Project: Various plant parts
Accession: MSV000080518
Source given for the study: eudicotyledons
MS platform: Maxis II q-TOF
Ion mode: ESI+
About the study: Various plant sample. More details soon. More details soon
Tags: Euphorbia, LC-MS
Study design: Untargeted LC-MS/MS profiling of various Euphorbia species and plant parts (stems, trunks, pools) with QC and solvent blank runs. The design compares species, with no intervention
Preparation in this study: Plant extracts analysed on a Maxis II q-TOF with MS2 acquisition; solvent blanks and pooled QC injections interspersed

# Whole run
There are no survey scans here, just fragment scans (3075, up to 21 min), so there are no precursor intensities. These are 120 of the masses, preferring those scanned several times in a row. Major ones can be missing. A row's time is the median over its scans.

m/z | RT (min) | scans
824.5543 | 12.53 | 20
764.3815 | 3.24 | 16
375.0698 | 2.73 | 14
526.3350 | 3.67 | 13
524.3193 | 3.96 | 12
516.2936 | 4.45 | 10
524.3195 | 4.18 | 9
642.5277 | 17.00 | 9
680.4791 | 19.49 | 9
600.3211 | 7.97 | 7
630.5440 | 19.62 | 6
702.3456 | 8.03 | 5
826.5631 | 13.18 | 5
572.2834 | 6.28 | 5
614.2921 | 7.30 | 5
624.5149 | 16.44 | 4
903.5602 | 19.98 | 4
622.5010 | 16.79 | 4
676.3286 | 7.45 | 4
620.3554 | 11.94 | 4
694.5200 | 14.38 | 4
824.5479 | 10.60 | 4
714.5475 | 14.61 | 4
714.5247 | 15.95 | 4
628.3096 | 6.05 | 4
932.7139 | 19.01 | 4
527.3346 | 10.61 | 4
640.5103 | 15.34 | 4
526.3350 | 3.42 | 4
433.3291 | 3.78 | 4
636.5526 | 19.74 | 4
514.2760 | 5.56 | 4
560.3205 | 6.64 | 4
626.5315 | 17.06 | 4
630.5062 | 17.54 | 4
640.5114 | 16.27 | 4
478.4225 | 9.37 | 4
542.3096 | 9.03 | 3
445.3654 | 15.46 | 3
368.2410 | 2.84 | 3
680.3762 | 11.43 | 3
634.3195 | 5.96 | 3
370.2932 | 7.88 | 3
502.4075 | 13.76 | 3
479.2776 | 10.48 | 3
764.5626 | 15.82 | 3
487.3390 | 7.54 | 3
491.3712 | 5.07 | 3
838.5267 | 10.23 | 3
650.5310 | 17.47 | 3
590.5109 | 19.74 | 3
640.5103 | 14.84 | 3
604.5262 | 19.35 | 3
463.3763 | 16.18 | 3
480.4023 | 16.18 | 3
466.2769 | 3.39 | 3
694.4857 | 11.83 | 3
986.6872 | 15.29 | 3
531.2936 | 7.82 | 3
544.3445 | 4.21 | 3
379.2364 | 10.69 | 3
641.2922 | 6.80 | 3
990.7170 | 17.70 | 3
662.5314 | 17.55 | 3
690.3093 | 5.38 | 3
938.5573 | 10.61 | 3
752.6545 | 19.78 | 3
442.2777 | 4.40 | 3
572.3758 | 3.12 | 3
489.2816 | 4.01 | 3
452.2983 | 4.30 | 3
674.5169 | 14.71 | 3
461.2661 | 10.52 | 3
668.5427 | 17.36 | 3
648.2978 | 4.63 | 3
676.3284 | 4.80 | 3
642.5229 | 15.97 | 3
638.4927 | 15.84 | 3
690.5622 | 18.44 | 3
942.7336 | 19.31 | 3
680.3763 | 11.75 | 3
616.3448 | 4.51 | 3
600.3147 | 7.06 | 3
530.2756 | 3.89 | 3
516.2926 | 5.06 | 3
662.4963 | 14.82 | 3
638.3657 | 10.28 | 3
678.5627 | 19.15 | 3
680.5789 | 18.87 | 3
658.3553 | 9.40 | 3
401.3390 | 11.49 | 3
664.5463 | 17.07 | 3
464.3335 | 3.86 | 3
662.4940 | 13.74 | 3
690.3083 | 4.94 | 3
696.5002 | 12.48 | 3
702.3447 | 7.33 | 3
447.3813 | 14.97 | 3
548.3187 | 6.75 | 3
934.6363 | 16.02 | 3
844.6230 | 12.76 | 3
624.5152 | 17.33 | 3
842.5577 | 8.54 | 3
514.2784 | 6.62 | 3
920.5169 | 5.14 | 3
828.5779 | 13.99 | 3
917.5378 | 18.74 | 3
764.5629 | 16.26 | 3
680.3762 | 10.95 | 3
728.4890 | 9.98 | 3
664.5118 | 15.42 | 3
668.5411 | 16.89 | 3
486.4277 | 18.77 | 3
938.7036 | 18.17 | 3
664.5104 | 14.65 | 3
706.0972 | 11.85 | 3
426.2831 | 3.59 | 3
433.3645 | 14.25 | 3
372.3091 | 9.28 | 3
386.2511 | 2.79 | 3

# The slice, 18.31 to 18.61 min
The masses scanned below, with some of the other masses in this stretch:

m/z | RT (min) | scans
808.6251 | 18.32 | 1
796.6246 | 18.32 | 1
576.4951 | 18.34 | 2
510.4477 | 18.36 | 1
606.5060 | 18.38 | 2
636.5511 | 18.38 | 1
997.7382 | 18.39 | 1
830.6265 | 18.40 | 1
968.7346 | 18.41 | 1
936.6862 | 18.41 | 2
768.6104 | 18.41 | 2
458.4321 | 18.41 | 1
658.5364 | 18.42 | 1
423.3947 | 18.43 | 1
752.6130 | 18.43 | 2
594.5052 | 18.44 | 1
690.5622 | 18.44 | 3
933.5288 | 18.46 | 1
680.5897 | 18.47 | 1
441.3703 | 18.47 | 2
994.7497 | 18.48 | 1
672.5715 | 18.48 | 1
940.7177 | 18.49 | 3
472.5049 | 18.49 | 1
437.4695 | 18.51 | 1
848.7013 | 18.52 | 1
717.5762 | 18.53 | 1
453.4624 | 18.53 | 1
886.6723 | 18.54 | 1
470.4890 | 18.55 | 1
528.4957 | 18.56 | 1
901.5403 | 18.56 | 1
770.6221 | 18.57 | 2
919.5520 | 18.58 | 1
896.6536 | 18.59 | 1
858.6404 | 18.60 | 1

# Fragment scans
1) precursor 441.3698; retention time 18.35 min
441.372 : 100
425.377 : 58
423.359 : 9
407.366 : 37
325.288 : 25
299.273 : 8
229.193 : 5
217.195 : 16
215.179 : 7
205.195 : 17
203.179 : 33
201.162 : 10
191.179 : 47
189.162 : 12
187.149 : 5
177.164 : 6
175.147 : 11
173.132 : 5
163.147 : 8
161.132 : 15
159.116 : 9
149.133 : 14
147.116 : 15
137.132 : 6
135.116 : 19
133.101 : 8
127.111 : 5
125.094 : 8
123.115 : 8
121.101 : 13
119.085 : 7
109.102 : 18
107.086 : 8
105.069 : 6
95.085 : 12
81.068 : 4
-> The ion is C30H49O2+. Confidence 1.00.
Peaks:
m/z 95.085 C7H11+
m/z 105.069 C8H9+
m/z 107.086 C8H11+
m/z 109.102 C8H13+
m/z 119.085 C9H11+
m/z 127.111 C8H15O+
m/z 137.132 C10H17+
m/z 149.133 C11H17+
m/z 163.147 C12H19+
m/z 173.132 C13H17+
m/z 175.147 C13H19+
m/z 177.164 C13H21+
m/z 189.162 C14H21+
m/z 191.179 C14H23+
m/z 203.179 C15H23+
m/z 205.195 C15H25+
m/z 215.179 C16H23+
m/z 217.195 C16H25+
m/z 229.193 C17H25+
m/z 299.273 C22H35+ (loss of C8H14O2)
m/z 325.288 C24H37+ (loss of C6H12O2)
m/z 423.359 C30H47O+ (loss of H2O)
m/z 441.372 C30H49O2+ precursor

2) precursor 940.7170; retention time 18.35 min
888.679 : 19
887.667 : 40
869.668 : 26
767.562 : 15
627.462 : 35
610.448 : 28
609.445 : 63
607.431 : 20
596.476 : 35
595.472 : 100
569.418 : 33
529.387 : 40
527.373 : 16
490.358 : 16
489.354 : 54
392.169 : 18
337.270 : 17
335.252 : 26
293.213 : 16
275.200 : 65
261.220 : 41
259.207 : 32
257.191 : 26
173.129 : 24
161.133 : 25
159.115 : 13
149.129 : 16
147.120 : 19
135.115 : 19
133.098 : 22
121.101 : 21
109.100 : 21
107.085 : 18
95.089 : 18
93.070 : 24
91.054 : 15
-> Small ions: 109.100 C8H13+, 107.085 C8H11+, 93.070 C7H9+, 91.054 C7H7+. Commonly read as 91.054 (benzyl or tropylium), though other structures fit. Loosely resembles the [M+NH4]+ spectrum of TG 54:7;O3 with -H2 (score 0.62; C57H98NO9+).

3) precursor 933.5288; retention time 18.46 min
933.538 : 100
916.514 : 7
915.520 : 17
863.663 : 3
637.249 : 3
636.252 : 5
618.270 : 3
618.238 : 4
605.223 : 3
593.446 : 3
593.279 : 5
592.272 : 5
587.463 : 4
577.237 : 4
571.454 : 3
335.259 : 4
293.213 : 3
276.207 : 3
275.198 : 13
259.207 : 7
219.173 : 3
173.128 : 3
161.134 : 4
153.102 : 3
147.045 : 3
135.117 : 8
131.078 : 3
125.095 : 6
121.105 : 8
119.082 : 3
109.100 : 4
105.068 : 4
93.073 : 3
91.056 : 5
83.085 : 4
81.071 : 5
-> Precursor loses H2O to 915.520. Small ions: 109.100 C8H13+, 83.085 C6H11+.

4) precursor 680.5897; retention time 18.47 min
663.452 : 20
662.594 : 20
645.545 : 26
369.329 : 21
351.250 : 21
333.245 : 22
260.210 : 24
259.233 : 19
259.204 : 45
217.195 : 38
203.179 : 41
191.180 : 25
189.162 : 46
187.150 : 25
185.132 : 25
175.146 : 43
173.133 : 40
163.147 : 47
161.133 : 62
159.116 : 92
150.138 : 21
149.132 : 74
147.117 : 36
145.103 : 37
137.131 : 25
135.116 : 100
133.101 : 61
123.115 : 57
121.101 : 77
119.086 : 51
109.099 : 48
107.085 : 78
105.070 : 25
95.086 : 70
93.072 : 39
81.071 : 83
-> Ion formula probably C45H78NO3+. Confidence 0.74.
Peaks:
m/z 95.086 C7H11+
m/z 105.070 C8H9+
m/z 107.085 C8H11+
m/z 119.086 C9H11+
m/z 149.132 C11H17+
m/z 163.147 C12H19+
m/z 173.133 C13H17+
m/z 185.132 C14H17+
m/z 203.179 C15H23+
m/z 217.195 C16H25+
m/z 259.204 C18H27O+
m/z 333.245 C24H31N+•

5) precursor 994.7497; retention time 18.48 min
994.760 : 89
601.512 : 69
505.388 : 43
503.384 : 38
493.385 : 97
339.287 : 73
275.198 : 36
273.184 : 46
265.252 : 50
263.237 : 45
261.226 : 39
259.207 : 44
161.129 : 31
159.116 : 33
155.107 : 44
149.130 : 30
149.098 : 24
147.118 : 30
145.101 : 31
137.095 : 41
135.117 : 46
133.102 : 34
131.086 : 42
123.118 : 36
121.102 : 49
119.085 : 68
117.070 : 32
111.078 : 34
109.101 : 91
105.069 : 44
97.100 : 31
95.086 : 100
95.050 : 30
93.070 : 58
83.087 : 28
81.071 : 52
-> Ion formula probably C57H104NO12+. Confidence 0.72.
Peaks:
m/z 81.071 C6H9+
m/z 93.070 C7H9+
m/z 97.100 C7H13+
m/z 105.069 C8H9+
m/z 109.101 C8H13+
m/z 117.070 C9H9+
m/z 119.085 C9H11+
m/z 131.086 C10H11+
m/z 137.095 C9H13O+
m/z 155.107 C9H15O2+
m/z 263.237 C18H31O+
m/z 265.252 C18H33O+
m/z 273.184 C18H25O2+
m/z 275.198 C18H27O2+
m/z 339.287 C21H39O3+
m/z 493.385 C30H53O5+
m/z 505.388 C31H53O5+
m/z 994.760 C57H104NO12+ precursor

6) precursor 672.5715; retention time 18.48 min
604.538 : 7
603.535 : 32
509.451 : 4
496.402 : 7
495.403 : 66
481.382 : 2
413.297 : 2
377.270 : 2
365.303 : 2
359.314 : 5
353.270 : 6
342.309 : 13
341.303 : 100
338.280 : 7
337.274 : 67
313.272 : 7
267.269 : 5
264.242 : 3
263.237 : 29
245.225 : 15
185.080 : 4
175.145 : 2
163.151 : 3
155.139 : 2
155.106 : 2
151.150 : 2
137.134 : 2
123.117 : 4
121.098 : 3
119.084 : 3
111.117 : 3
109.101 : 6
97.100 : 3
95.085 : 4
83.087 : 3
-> Ion formula probably C39H78NO7+.
Peaks:
m/z 95.085 C7H11+
m/z 109.101 C8H13+
m/z 185.080 C9H13O4+
m/z 245.225 C18H29+
m/z 263.237 C18H31O+
m/z 267.269 C18H35O+
m/z 313.272 C19H37O3+
m/z 337.274 C21H37O3+
m/z 341.303 C21H41O3+
m/z 359.314 C21H43O4+

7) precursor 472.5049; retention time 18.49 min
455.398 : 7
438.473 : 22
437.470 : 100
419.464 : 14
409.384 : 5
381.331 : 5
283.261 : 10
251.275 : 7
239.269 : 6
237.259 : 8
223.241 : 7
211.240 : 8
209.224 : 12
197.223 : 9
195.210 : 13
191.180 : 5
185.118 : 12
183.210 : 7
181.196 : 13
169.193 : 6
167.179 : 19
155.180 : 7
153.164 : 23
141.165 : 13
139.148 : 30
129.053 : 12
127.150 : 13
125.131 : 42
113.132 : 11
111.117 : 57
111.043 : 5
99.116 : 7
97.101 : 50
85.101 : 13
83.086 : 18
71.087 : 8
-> Ion formula probably C30H66NO2+. Confidence 0.51.
Peaks:
m/z 83.086 C6H11+
m/z 85.101 C6H13+
m/z 97.101 C7H13+
m/z 99.116 C7H15+
m/z 111.117 C8H15+
m/z 113.132 C8H17+
m/z 125.131 C9H17+
m/z 139.148 C10H19+
m/z 153.164 C11H21+
m/z 155.180 C11H23+
m/z 167.179 C12H23+
m/z 181.196 C13H25+
m/z 183.210 C13H27+
m/z 195.210 C14H27+
m/z 223.241 C16H31+
m/z 437.470 C30H61O+ (loss of H2O + NH3)

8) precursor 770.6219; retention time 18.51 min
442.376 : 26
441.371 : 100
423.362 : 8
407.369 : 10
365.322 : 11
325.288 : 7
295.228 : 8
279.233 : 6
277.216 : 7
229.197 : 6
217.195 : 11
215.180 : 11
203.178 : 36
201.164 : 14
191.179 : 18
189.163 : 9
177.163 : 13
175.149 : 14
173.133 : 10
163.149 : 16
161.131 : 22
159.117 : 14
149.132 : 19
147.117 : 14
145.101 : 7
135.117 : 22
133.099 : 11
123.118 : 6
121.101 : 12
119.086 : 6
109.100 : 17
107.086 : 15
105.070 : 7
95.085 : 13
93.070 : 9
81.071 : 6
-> Ion formula probably C48H84NO6+. Another ion of the same compound would help confirm this. Confidence 0.50.
Peaks:
m/z 93.070 C7H9+
m/z 95.085 C7H11+
m/z 105.070 C8H9+
m/z 107.086 C8H11+
m/z 109.100 C8H13+
m/z 119.086 C9H11+
m/z 149.132 C11H17+
m/z 173.133 C13H17+
m/z 177.163 C13H21+
m/z 189.163 C14H21+
m/z 191.179 C14H23+
m/z 201.164 C15H21+
m/z 203.178 C15H23+
m/z 215.180 C16H23+
m/z 217.195 C16H25+
m/z 277.216 C18H29O2+
m/z 295.228 C18H31O3+
m/z 325.288 C24H37+
m/z 423.362 C30H47O+
m/z 441.371 C30H49O2+

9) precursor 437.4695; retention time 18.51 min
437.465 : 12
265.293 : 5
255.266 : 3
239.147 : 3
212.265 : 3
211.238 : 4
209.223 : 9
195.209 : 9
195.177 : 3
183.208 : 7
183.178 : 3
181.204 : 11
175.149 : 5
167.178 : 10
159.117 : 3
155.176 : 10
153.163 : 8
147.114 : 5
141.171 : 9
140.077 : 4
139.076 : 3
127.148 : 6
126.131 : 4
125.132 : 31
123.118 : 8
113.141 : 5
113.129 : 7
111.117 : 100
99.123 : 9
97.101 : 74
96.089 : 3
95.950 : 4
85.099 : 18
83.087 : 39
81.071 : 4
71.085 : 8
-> Small ions: 167.178 C12H23+, 153.163 C11H21+, 127.148 C9H19+, 125.132 C9H17+, 111.117 C8H15+, 97.101 C7H13+, 71.085 C5H11+.

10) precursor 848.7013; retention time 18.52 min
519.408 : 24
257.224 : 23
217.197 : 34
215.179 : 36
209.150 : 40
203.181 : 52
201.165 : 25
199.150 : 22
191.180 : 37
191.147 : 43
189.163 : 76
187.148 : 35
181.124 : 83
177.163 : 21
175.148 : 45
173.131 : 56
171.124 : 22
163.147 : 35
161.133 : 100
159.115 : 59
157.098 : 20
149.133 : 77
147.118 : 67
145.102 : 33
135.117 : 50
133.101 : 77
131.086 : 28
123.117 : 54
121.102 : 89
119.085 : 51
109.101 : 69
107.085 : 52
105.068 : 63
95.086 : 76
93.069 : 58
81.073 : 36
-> Small ions: 163.147 C12H19+, 123.117 C9H15+, 119.085 C9H11+, 109.101 C8H13+, 107.085 C8H11+, 95.086 C7H11+, 93.069 C7H9+.

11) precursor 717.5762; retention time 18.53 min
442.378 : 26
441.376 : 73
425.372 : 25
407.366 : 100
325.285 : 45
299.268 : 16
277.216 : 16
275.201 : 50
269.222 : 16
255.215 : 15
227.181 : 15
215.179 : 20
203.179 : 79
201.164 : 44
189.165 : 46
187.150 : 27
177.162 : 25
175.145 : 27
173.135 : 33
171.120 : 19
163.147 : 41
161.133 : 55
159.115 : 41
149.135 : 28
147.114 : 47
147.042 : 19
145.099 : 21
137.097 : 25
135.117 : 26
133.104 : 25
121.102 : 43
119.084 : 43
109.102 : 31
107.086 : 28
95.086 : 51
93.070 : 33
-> Small ions: 163.147 C12H19+, 137.097 C9H13O+, 119.084 C9H11+, 109.102 C8H13+, 107.086 C8H11+, 93.070 C7H9+.

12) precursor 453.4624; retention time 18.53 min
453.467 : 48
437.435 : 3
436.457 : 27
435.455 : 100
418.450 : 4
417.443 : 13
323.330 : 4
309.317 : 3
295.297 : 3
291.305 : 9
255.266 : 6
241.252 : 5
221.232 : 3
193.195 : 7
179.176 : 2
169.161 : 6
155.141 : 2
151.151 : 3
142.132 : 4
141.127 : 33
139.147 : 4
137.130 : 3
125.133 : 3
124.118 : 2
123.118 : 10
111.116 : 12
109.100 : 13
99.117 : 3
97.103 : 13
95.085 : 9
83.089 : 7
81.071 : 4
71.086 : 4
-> The ion is C30H61O2+. Confidence 1.00. Likely class: Fatty Acyls.
Peaks:
m/z 95.085 C7H11+
m/z 109.100 C8H13+
m/z 111.116 C8H15+
m/z 141.127 C9H17O+
m/z 193.195 C14H25+
m/z 241.252 C16H33O+
m/z 255.266 C17H35O+ (loss of C13H26O)
m/z 323.330 C22H43O+ (loss of C8H18O)
m/z 417.443 C30H57+ (loss of 2 H2O)
m/z 435.455 C30H59O+ (loss of H2O)
m/z 453.467 C30H61O2+ precursor

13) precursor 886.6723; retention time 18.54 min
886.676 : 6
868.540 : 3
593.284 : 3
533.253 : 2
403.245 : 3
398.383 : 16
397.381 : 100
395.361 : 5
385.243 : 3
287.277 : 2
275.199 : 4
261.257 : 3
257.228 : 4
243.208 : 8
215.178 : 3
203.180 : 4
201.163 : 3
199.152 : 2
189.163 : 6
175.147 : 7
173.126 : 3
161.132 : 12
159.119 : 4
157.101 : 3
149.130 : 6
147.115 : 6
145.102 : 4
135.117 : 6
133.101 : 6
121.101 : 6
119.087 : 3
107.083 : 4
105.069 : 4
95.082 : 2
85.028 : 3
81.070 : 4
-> No annotation.

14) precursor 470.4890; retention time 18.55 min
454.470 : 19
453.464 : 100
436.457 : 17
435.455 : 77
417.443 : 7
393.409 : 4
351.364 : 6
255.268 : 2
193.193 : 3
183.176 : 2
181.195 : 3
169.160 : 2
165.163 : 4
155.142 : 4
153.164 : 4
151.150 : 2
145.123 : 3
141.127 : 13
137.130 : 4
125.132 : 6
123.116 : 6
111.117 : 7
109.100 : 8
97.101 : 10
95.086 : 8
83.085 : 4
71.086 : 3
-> Likely formula C30H60O2 ([M+NH4]+, ion C30H64NO2+). Confidence 0.97. Likely class: Fatty Acyls.
Peaks:
m/z 83.085 C6H11+
m/z 95.086 C7H11+
m/z 97.101 C7H13+
m/z 109.100 C8H13+
m/z 111.117 C8H15+
m/z 123.116 C9H15+
m/z 125.132 C9H17+
m/z 141.127 C9H17O+
m/z 417.443 C30H57+ (loss of 2 H2O + NH3)
m/z 435.455 C30H59O+ (loss of H2O + NH3)
m/z 453.464 C30H61O2+ (loss of NH3)

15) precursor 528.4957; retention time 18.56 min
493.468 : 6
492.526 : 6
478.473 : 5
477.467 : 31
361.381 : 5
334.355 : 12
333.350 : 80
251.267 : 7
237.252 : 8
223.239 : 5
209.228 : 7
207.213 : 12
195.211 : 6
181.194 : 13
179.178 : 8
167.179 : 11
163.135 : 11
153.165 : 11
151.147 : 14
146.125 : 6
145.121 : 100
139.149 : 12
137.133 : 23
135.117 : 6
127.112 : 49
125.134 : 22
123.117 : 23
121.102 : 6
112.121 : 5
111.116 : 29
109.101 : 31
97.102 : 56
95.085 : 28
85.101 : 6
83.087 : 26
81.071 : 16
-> Ion formula probably C32H66NO4+. Confidence 0.54.
Peaks:
m/z 85.101 C6H13+
m/z 95.085 C7H11+
m/z 97.102 C7H13+
m/z 109.101 C8H13+
m/z 111.116 C8H15+
m/z 123.117 C9H15+
m/z 137.133 C10H17+
m/z 145.121 C8H17O2+
m/z 151.147 C11H19+
m/z 163.135 C11H17N+•
m/z 167.179 C12H23+
m/z 179.178 C13H23+
m/z 181.194 C13H25+
m/z 195.211 C14H27+

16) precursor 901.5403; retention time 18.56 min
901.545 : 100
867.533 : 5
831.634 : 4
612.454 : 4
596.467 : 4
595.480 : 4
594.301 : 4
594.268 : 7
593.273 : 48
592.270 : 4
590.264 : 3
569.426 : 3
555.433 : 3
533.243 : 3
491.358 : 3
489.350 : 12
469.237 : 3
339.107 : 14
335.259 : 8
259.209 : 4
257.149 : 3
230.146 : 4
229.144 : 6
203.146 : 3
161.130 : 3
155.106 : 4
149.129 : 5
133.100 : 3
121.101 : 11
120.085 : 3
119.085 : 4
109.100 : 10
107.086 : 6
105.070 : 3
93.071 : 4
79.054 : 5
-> Ion formula probably C55H73N4O7+. This scan alone may not settle the call. Confidence 0.79.
Peaks:
m/z 79.054 C6H7+
m/z 105.070 C8H9+
m/z 119.085 C9H11+
m/z 155.106 C9H15O2+
m/z 257.149 C12H21N2O4+
m/z 335.259 C24H33N+•
m/z 339.107 C17H15N4O4+
m/z 533.243 C34H33N2O4+
m/z 555.433 C31H59N2O6+
m/z 590.264 C36H36N3O5+
m/z 592.270 C37H38NO6+
m/z 593.273 C35H37N4O5+
m/z 594.268 C36H38N2O6+•
m/z 594.301 C41H40NO3+
m/z 596.467 C38H62NO4+
m/z 901.545 C55H73N4O7+ precursor

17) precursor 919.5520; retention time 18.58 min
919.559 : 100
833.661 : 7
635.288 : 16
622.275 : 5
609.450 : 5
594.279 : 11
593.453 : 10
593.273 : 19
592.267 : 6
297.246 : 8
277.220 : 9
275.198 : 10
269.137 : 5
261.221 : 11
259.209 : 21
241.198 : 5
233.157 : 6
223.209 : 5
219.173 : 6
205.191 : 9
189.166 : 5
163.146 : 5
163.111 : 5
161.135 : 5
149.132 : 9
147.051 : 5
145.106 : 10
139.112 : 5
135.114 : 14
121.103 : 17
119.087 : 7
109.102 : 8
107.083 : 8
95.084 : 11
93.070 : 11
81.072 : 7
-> Small ions: 149.132 C11H17+, 139.112 C9H15O+, 109.102 C8H13+, 93.070 C7H9+.

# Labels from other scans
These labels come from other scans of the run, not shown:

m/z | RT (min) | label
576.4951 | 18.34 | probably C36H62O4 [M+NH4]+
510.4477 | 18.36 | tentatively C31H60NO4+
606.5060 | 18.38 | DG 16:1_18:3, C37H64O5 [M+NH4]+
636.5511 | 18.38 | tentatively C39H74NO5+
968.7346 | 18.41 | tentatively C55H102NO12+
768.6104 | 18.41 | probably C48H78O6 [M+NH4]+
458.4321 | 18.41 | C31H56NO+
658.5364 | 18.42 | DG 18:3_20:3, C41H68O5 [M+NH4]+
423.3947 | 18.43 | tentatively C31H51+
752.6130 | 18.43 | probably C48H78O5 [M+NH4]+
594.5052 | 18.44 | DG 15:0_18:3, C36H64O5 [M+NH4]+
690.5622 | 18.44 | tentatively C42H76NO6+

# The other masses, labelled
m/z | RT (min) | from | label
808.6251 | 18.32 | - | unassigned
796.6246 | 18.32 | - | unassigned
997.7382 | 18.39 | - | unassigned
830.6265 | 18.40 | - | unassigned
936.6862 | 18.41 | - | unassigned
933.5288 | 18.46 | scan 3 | unassigned
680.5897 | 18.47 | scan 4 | tentatively C45H78NO3+
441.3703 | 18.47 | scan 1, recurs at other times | C30H49O2+ (perhaps background, or a peak's tail)
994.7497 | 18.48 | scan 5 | tentatively C57H104NO12+
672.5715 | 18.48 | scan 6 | tentatively C39H78NO7+
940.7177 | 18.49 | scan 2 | unassigned
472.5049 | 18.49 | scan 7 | tentatively C30H66NO2+
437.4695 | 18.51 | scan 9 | unassigned
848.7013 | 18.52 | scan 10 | unassigned
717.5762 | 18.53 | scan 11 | unassigned
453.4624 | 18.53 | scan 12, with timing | probably [M+H]+ of the molecule that gives 470.4890 (C30H60O2)
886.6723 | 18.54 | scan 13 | unassigned
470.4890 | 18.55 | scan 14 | probably C30H60O2 [M+NH4]+
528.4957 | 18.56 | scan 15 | tentatively C32H66NO4+
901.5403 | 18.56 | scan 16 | tentatively C55H73N4O7+
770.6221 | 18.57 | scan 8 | tentatively C48H84NO6+
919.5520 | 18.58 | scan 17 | unassigned
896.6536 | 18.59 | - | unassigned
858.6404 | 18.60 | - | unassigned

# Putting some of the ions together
- At 18.55 min, 2 masses probably come from one molecule, C30H60O2: 470.4890 [M+NH4]+ and 453.4624 [M+H]+.